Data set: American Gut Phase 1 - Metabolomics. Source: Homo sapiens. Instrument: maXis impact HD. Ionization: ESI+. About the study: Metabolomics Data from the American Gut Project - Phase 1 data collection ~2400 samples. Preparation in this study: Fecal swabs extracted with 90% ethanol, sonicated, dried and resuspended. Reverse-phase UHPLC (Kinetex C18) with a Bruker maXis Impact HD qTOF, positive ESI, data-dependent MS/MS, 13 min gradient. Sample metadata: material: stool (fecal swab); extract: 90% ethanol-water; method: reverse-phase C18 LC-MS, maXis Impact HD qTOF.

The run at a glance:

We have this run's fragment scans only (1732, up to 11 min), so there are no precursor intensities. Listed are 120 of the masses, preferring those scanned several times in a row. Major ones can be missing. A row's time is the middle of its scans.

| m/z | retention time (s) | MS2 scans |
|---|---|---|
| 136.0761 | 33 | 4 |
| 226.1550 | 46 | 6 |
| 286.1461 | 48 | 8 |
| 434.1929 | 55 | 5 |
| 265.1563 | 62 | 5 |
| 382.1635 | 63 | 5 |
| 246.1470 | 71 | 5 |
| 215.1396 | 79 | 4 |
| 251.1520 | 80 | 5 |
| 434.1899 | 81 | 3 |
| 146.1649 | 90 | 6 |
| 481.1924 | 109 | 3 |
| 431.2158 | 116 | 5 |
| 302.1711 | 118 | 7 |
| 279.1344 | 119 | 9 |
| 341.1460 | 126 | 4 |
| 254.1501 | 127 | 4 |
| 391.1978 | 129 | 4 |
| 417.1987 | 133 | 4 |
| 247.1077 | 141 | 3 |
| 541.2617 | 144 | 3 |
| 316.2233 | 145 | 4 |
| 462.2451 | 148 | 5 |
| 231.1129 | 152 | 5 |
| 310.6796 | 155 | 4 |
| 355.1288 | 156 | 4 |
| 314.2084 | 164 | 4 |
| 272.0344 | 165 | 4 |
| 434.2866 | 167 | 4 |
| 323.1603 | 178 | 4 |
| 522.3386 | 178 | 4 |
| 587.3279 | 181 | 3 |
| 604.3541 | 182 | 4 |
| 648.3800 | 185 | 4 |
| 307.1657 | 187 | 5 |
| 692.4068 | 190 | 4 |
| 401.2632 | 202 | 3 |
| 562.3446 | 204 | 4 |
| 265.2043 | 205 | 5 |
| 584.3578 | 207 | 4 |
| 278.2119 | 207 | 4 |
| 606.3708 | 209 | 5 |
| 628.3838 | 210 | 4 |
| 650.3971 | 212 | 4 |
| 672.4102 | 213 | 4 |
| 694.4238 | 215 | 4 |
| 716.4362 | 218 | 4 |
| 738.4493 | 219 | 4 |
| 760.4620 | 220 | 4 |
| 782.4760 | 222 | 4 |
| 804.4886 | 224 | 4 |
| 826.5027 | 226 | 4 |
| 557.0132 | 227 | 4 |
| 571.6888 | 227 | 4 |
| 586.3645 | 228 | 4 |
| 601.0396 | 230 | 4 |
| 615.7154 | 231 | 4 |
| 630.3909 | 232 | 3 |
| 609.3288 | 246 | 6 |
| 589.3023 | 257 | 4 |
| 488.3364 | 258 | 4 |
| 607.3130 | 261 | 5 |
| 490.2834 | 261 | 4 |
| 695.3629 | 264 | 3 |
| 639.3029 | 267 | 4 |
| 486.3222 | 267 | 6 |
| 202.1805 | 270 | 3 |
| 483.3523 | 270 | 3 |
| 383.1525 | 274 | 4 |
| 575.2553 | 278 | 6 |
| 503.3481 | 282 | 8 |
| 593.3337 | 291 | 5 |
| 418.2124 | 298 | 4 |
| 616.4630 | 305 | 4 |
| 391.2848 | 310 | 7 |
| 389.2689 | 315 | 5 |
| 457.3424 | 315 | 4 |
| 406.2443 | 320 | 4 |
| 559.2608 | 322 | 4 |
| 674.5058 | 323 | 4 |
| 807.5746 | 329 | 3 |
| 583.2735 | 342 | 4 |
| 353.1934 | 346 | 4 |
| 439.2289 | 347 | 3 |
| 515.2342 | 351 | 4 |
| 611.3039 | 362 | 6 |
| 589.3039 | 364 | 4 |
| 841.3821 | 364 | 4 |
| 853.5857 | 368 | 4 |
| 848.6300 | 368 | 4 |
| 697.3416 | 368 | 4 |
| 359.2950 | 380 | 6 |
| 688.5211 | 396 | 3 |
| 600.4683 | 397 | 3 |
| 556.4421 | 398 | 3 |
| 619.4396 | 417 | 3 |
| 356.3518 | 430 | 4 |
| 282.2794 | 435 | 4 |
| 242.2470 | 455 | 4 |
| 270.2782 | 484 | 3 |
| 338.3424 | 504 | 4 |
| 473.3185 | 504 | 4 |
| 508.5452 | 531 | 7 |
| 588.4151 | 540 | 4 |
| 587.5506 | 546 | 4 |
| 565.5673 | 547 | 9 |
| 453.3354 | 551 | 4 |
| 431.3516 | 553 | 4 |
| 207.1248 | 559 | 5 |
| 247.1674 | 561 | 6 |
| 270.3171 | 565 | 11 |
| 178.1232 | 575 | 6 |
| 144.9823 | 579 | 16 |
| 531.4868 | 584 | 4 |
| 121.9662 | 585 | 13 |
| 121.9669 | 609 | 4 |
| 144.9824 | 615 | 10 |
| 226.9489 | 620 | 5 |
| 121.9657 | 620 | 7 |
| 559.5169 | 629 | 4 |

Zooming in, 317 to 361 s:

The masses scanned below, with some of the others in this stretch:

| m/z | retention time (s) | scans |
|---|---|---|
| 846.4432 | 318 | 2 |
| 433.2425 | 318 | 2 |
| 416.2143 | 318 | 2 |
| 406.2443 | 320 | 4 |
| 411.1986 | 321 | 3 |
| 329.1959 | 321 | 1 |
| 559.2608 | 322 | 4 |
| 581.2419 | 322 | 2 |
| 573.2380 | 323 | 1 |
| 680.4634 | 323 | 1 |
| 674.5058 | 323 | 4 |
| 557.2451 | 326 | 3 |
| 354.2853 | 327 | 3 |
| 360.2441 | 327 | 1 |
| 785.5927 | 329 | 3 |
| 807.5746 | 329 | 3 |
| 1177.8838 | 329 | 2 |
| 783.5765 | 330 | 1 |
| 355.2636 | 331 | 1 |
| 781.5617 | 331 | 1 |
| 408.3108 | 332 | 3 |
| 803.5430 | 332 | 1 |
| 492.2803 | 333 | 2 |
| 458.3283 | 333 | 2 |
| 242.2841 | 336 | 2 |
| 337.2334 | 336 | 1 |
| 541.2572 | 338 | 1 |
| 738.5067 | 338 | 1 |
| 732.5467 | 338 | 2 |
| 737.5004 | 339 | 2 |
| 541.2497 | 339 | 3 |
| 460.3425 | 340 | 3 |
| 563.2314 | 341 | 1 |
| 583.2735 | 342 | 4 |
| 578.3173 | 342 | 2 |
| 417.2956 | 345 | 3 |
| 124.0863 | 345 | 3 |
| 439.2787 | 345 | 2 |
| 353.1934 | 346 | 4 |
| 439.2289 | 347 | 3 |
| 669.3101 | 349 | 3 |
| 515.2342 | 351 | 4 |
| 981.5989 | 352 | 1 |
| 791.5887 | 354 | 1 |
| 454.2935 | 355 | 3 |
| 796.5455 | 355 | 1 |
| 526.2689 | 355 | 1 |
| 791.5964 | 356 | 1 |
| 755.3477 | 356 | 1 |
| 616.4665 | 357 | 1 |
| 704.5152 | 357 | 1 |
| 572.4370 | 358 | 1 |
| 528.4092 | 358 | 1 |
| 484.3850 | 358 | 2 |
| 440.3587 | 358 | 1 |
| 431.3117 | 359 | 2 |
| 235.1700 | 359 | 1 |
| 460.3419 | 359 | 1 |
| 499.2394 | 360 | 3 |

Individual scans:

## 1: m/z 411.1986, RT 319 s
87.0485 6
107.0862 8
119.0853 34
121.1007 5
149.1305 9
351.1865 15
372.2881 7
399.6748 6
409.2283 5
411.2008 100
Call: Best ion formula, uncertain: C19H32NaO8+. This scan alone may not settle the call.

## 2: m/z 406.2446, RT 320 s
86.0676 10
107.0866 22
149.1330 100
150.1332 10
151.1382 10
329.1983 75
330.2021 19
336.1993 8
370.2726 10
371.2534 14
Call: Best ion formula, uncertain: C19H36NO8+. This scan alone may not settle the call.
Peak assignments: 107.0866 C8H11+; 149.1330 C11H17+

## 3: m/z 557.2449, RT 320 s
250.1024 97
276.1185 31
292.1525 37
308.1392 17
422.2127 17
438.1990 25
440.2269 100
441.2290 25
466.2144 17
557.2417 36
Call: Ion C33H34FN2O5+, likely [M+H]+ of C33H33FN2O5; structure open. Likely class: Pyrroles.
Peak assignments: 250.1024 C17H13FN+; 276.1185 C19H15FN+; 438.1990 C30H27FO2+•; 557.2417 C33H34FN2O5+ precursor
Ranked candidates: CC(C)c1c(C(=O)Nc2ccccc2)c(-c2ccccc2)c(-c2ccc(F)cc2)n1CCC(O)CC(=O)CC(=O)O as [M+H]+ 8%; O-Hydroxyatorvastatin lactone, CC(C)c1c(C(=O)Nc2ccccc2O)c(-c2ccccc2)c(-c2ccc(F)cc2)n1CCC1CC(O)CC(=O)O1 as [M+H]+ 7%; P-Hydroxyatorvastatin lactone, CC(C)c1c(C(=O)Nc2ccc(O)cc2)c(-c2ccccc2)c(-c2ccc(F)cc2)n1CCC1CC(O)CC(=O)O1 as [M+H]+ 4%; para-Hydroxyatorvastatin, CC(C)c1c(C(=O)Nc2ccc(O)cc2)c(-c2ccccc2)c(-c2ccc(F)cc2)n1CCC(O)CC(O)CC(=O)O as [M+H-H2O]+ 4%; something else 77%

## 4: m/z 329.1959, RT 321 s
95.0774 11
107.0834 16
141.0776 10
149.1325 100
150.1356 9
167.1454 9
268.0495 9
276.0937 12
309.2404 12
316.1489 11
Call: Best ion formula, uncertain: C17H29O6+.
Peak assignments: 149.1325 C11H17+

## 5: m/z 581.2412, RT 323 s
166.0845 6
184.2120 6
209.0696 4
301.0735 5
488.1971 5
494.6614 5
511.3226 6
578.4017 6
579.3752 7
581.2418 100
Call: Best ion formula, uncertain: C33H35FN2NaO5+. This scan alone may not settle the call.

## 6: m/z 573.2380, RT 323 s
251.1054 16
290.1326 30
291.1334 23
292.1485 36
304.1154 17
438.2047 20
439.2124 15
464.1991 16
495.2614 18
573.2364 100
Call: Best ion formula, uncertain: C33H34FN2O6+. This scan alone may not settle the call.
Peak assignments: 251.1054 C9H16FN2O5+; 290.1326 C17H19FO3+•; 291.1334 C15H19N2O4+; 292.1485 C20H19FN+; 439.2124 C26H31O6+; 573.2364 C33H34FN2O6+ precursor

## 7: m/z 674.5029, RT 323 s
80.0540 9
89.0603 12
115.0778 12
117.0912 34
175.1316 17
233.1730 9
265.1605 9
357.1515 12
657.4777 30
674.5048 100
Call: Best ion formula, uncertain: C33H72NO12+. This scan alone may not settle the call.

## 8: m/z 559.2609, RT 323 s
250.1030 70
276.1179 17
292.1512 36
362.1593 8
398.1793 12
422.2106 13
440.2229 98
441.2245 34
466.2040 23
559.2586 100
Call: Ion formula C33H36FN2O5+; adduct and structure open. Likely class: Pyrroles.
Peak assignments: 250.1030 C17H13FN+; 276.1179 C19H15FN+; 292.1512 C20H19FN+; 398.1793 C26H23FN2O+•; 422.2106 C29H28NO2+; 559.2586 C33H36FN2O5+ precursor

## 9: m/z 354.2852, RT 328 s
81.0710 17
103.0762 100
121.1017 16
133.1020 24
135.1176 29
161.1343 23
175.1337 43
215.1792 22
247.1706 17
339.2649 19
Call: Tentatively CCCCOCCOCCOCOCCOCCOCCCC (C17H36O6, [M+NH4]+). This scan alone may not settle the call.
Peak assignments: 81.0710 C6H9+; 103.0762 C5H11O2+; 121.1017 C9H13+; 133.1020 C10H13+; 135.1176 C10H15+; 175.1337 C9H19O3+
Ranked candidates for C17H36O6 [M+NH4]+: CCCCOCCOCCOCOCCOCCOCCCC 56%; something else 44%

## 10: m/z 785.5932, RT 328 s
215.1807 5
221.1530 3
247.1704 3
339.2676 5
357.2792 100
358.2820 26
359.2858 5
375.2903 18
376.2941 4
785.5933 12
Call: Ion formula C48H81O8+; adduct and structure open. Likely class: Steroids and steroid derivatives.
Peak assignments: 215.1807 C16H23+; 339.2676 C24H35O+; 357.2792 C24H37O2+; 375.2903 C24H39O3+; 785.5933 C48H81O8+ precursor

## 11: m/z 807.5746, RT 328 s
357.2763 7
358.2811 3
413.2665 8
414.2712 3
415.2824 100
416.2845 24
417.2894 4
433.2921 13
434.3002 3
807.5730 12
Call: Ion formula C48H80NaO8+; adduct and structure open. Likely class: Steroids and steroid derivatives.
Peak assignments: 357.2763 C22H38NaO2+; 413.2665 C24H38NaO4+; 433.2921 C24H42NaO5+; 807.5730 C48H80NaO8+ precursor

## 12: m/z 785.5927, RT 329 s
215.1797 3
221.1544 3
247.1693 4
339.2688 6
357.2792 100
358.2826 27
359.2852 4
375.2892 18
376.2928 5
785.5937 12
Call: Ion formula C48H81O8+; adduct and structure open. Likely class: Steroids and steroid derivatives.
Peak assignments: 247.1693 C16H23O2+; 339.2688 C24H35O+; 357.2792 C24H37O2+; 375.2892 C24H39O3+; 785.5937 C48H81O8+ precursor

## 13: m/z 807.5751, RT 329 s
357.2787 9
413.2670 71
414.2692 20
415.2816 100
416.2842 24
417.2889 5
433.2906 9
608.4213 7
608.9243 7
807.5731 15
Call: Ion formula C48H80NaO8+; adduct and structure open. Likely class: Steroids and steroid derivatives.
Peak assignments: 415.2816 C24H40NaO4+; 807.5731 C48H80NaO8+ precursor

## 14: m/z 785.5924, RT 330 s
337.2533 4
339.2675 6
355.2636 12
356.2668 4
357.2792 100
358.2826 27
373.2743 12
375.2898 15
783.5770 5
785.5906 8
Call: Ion formula C48H81O8+; adduct and structure open. Likely class: Steroids and steroid derivatives.
Peak assignments: 337.2533 C24H33O+; 339.2675 C24H35O+; 355.2636 C24H35O2+; 357.2792 C24H37O2+; 373.2743 C24H37O3+; 375.2898 C24H39O3+; 785.5906 C48H81O8+ precursor

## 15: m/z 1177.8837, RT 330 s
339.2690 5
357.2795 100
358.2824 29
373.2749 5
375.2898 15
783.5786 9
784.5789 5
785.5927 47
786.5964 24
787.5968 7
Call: Best ion formula, uncertain: C71H122N2O9P+. This scan alone may not settle the call.
Peak assignments: 339.2690 C24H35O+; 357.2795 C24H37O2+; 373.2749 C24H37O3+; 375.2898 C24H39O3+; 784.5789 C51H79NO3P+; 786.5964 C51H81NO3P+

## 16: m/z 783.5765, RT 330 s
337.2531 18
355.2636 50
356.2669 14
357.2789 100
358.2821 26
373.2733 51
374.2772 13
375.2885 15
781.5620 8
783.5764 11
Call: Tentatively CC(CCC(=O)O)C1CCC2C3C(O)CC4CC(OC(=O)CCC(C)C5CCC6C7C(O)CC8CC(O)CCC8(C)C7CC(O)C56C)CCC4(C)C3CCC12C or a related isomer (C48H78O8, [M+H]+).
Peak assignments: 337.2531 C24H33O+; 355.2636 C24H35O2+; 357.2789 C24H37O2+; 373.2733 C24H37O3+; 375.2885 C24H39O3+; 783.5764 C48H79O8+ precursor
Ranked candidates for C48H78O8 [M+H]+: CC(CCC(=O)O)C1CCC2C3C(O)CC4CC(OC(=O)CCC(C)C5CCC6C7C(O)CC8CC(O)CCC8(C)C7CC(O)C56C)CCC4(C)C3CCC12C 38%; CC(CCC(=O)OC1CCC2(C)C(C1)CC(O)C1C2CC(O)C2(C)C(C(C)CCC(=O)O)CCC12)C1CCC2C3CCC4CC(O)CCC4(C)C3CC(O)C12C 10%; CC(CCC(=O)OC1CCC2(C)C(C1)CC(O)C1C2CC(O)C2(C)C(C(C)CCC(=O)O)CCC12)C1CCC2C3C(O)CC4CC(O)CCC4(C)C3CCC12C 7%; something else 45%

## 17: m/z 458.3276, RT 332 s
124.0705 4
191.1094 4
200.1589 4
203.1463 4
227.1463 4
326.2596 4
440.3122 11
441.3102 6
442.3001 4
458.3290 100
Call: Best ion formula, uncertain: C28H44NO4+.

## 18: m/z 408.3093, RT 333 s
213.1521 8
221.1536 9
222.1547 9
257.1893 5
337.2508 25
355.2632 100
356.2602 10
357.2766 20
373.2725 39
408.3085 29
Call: Best ion formula, uncertain: C24H42NO4+. Likely class: Steroids and steroid derivatives.
Peak assignments: 221.1536 C14H21O2+; 355.2632 C24H35O2+; 356.2602 C23H34NO2+; 373.2725 C24H37O3+; 408.3085 C24H42NO4+ precursor

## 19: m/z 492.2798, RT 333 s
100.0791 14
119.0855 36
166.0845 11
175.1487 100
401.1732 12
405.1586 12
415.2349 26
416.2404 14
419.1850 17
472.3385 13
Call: Ion C23H42NO10+, likely [M+NH4]+ of C23H38O10; structure open. This scan alone may not settle the call.
Peak assignments: 119.0855 C9H11+; 175.1487 C13H19+; 415.2349 C21H35O8+; 416.2404 C21H36O8+•

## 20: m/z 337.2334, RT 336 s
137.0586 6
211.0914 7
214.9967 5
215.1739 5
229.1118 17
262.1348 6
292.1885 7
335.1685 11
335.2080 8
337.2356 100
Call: Best ion formula, uncertain: C18H34NaO4+. This ion alone may not settle the call.

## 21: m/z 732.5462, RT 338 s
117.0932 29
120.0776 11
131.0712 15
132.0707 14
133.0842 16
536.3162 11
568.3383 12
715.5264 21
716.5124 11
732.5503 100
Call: Best ion formula, uncertain: C36H78NO13+. This scan alone may not settle the call.

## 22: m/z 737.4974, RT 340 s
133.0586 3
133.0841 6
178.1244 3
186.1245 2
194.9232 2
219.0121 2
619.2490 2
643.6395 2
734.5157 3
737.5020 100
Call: Best ion formula, uncertain: C36H74NaO13+. This ion alone may not settle the call.

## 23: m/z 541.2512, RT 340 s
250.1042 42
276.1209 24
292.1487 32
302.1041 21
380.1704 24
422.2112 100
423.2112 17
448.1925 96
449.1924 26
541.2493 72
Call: Ion formula C33H34FN2O4+; adduct and structure open. Likely class: Pyrroles.
Peak assignments: 250.1042 C17H13FN+; 292.1487 C20H19FN+; 302.1041 C19H14N2O2+•; 380.1704 C26H21FN2+•; 423.2112 C30H28FO+; 449.1924 C31H26FO2+

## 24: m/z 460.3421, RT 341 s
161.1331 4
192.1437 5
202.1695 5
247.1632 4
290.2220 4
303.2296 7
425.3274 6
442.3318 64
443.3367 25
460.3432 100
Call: Best ion formula, uncertain: C28H46NO4+.
Peak assignments: 161.1331 C12H17+; 442.3318 C28H44NO3+; 460.3432 C28H46NO4+ precursor
Ranked candidates for C28H45NO4 [M+H]+: CC1CC(O)C(C(C)C2CCC3C4=CC(=O)C5CC(O)CCC5(C)C4CC3C2(C)O)N(C)C1 6%; CC1CC(O)C(C(C)C2CC=C3C4CC(=O)C5CC(O)CCC5(C)C4CC3C2(C)O)N(C)C1 4%; something else 90%

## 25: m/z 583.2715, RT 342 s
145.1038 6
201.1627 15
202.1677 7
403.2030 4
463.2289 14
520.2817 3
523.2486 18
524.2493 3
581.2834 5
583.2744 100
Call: Best ion formula, uncertain: C27H44NaO12+. This scan alone may not settle the call.

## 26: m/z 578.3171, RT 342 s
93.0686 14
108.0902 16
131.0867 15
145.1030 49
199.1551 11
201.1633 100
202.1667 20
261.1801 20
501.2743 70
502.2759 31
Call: Best ion formula, uncertain: C27H48NO12+. This scan alone may not settle the call.

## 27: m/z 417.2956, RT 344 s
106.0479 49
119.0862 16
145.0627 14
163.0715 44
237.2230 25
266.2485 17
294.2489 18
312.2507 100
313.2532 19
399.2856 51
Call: Best ion formula, uncertain: C21H41N2O6+. This scan alone may not settle the call.

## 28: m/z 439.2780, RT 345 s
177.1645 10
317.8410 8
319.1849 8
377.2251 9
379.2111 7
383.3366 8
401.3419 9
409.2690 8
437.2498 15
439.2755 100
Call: Losses from the precursor: CH2O to 409.2690.

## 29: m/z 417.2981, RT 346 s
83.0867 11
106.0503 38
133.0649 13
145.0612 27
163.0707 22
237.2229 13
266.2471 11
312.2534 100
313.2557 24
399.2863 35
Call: Ion C21H41N2O6+, likely [M+H]+ of C21H40N2O6; structure open. Likely class: Carboxylic acids and derivatives.
Peak assignments: 106.0503 C3H8NO3+; 133.0649 C9H9O+; 145.0612 C5H9N2O3+; 163.0707 C5H11N2O4+; 237.2229 C16H29O+; 266.2471 C17H32NO+; 312.2534 C18H34NO3+; 399.2863 C21H39N2O5+
Ranked candidates for C21H40N2O6 [M+H]+: CCCCCCCCCCCCCC(O)CC(=O)NCC(=O)NC(CO)C(=O)O (in silico) 20%; CC(C)CCCCCCCCCCC(O)CC(=O)NCC(=O)NC(CO)C(=O)O (in silico) 4%; something else 76%

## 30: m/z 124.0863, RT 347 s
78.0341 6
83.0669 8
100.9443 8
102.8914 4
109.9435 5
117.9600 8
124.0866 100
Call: Ion formula C6H10N3+; adduct and structure open. This scan alone may not settle the call.

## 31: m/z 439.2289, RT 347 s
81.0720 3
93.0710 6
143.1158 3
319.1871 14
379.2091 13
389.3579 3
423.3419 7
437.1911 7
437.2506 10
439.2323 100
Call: Best ion formula, uncertain: C21H36NaO8+. This scan alone may not settle the call.

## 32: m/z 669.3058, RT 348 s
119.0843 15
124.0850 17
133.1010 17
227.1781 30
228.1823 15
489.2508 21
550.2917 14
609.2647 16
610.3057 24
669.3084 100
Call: Best ion formula, uncertain: C31H50NaO14+. This scan alone may not settle the call.

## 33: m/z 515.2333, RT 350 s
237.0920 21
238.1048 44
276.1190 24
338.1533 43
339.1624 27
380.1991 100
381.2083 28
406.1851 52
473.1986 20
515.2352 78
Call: Best ion formula, uncertain: C31H32FN2O4+.
Peak assignments: 276.1190 C19H15FN+; 338.1533 C24H20NO+; 380.1991 C24H28O4+•; 381.2083 C24H29O4+; 406.1851 C28H23FN2+•; 473.1986 C29H28FNO4+•; 515.2352 C31H32FN2O4+ precursor
Ranked candidates for C31H31FN2O4 [M+H]+: CC(C)c1c(C(=O)Nc2ccccc2)c(-c2ccccc2)c(-c2ccc(F)cc2)n1CCC(O)CC(=O)O 35%; CC(C)c1c(C(=O)Nc2ccccc2)c(-c2ccccc2)c(-c2ccc(F)cc2)n1C(O)CCCC(=O)O 6%; CC(C)c1c(C(=O)Nc2ccccc2)c(-c2ccccc2)c(-c2ccc(F)cc2)n1CCCC(O)C(=O)O 4%; something else 55%

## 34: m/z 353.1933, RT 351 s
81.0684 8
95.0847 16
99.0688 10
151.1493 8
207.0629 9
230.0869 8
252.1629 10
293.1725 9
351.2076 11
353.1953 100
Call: Ion formula C17H30NaO6+; adduct and structure open. This scan alone may not settle the call.

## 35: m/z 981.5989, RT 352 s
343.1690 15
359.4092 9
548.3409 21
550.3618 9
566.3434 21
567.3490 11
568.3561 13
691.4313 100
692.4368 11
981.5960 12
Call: Best ion formula, uncertain: C60H82N2NaO8+. This ion alone may not settle the call.
Peak assignments: 567.3490 C38H47O4+; 981.5960 C60H82N2NaO8+ precursor

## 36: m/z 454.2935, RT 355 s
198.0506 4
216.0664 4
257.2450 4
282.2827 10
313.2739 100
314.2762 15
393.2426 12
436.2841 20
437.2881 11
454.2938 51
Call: Level 3: LPE 16:0 | C21H44NO7P | [M+H]+. Branching and the place of the chain on the backbone are not determined.
Peak assignments: 313.2739 C19H37O3+; 393.2426 C19H38O6P+; 436.2841 C21H43NO6P+; 454.2938 C21H45NO7P+ precursor

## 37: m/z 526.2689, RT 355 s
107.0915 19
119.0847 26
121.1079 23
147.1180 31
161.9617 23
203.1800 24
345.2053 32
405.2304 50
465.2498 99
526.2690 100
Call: No confident match or formula.

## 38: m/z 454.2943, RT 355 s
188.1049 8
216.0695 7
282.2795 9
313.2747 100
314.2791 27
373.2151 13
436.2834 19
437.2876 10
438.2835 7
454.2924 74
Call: lysophosphatidylethanolamine; LPE 16:0; C21H44NO7P; [M+H]+.
Peak assignments: 282.2795 C18H36NO+; 313.2747 C19H37O3+; 373.2151 C19H34O5P+; 436.2834 C21H43NO6P+; 454.2924 C21H45NO7P+ precursor

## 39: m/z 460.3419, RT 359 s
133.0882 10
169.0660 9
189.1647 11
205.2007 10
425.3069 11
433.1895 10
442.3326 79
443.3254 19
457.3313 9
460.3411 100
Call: Ion formula C28H46NO4+; adduct and structure open.
Peak assignments: 169.0660 C12H9O+; 189.1647 C14H21+; 425.3069 C28H41O3+; 442.3326 C28H44NO3+; 460.3411 C28H46NO4+ precursor

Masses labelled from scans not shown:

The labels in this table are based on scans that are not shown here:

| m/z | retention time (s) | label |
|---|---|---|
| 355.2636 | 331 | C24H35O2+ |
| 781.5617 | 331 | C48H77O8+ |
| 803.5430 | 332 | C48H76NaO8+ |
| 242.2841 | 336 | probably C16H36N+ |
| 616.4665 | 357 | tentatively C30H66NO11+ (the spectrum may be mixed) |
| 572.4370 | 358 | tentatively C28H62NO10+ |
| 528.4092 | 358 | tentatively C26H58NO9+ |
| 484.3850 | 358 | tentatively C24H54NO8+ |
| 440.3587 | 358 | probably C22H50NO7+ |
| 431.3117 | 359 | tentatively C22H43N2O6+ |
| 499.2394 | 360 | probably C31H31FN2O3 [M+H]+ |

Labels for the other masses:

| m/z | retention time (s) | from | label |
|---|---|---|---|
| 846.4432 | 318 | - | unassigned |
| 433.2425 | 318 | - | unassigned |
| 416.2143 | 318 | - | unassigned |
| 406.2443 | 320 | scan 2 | tentatively C19H36NO8+ |
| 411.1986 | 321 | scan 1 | tentatively C19H32NaO8+ |
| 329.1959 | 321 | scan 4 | tentatively C17H29O6+ |
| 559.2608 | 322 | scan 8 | C33H36FN2O5+ |
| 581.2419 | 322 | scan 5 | tentatively C33H35FN2NaO5+ |
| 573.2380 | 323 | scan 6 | tentatively C33H34FN2O6+ |
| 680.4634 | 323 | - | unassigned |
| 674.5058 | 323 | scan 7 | tentatively C33H72NO12+ |
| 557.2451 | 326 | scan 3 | probably C33H33FN2O5 [M+H]+ |
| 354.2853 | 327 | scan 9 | tentatively CCCCOCCOCCOCOCCOCCOCCCC, C17H36O6 [M+NH4]+, usually a lab contaminant |
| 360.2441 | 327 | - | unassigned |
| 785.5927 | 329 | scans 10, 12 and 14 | C48H81O8+ |
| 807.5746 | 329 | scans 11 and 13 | C48H80NaO8+ |
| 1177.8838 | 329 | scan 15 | tentatively C71H122N2O9P+ |
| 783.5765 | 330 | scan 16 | tentatively CC(CCC(=O)O)C1CCC2C3C(O)CC4CC(OC(=O)CCC(C)C5CCC6C7C(O)CC8CC(O)CCC8(C)C7CC(O)C56C)CCC4(C)C3CCC12C or an isomer, C48H78O8 [M+H]+ |
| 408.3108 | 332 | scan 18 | tentatively C24H42NO4+ |
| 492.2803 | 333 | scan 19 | probably C23H38O10 [M+NH4]+ |
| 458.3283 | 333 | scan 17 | tentatively C28H44NO4+ |
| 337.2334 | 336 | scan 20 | tentatively C18H34NaO4+ |
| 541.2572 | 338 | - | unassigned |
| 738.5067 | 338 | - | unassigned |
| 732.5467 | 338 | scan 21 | tentatively C36H78NO13+ |
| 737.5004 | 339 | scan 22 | tentatively C36H74NaO13+ |
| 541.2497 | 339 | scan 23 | C33H34FN2O4+ |
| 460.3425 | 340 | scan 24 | tentatively C28H46NO4+ |
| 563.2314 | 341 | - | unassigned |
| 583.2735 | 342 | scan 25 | tentatively C27H44NaO12+ |
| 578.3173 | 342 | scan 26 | tentatively C27H48NO12+ |
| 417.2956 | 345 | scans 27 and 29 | probably C21H40N2O6 [M+H]+ |
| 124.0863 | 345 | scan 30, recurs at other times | probably C6H10N3+ (perhaps background, or a peak's tail) |
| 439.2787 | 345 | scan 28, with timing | probably [M+Na]+ of the molecule that gives 417.2956 (C21H40N2O6) |
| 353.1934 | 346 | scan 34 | probably C17H30NaO6+ |
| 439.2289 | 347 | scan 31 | tentatively C21H36NaO8+ |
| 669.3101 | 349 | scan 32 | tentatively C31H50NaO14+ |
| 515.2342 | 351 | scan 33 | tentatively C31H32FN2O4+ |
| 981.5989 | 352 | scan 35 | tentatively C60H82N2NaO8+ |
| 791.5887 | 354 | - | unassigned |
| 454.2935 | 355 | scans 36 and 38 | LPE 16:0, C21H44NO7P [M+H]+ |
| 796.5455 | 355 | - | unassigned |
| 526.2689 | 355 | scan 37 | unassigned |
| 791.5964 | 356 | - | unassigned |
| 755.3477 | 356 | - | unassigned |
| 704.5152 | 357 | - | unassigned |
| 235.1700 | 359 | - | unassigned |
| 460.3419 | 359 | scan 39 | C28H46NO4+ |

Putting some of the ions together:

- At 345 s, 2 masses probably come from one molecule, C21H40N2O6: 417.2956 [M+H]+ and 439.2787 [M+Na]+.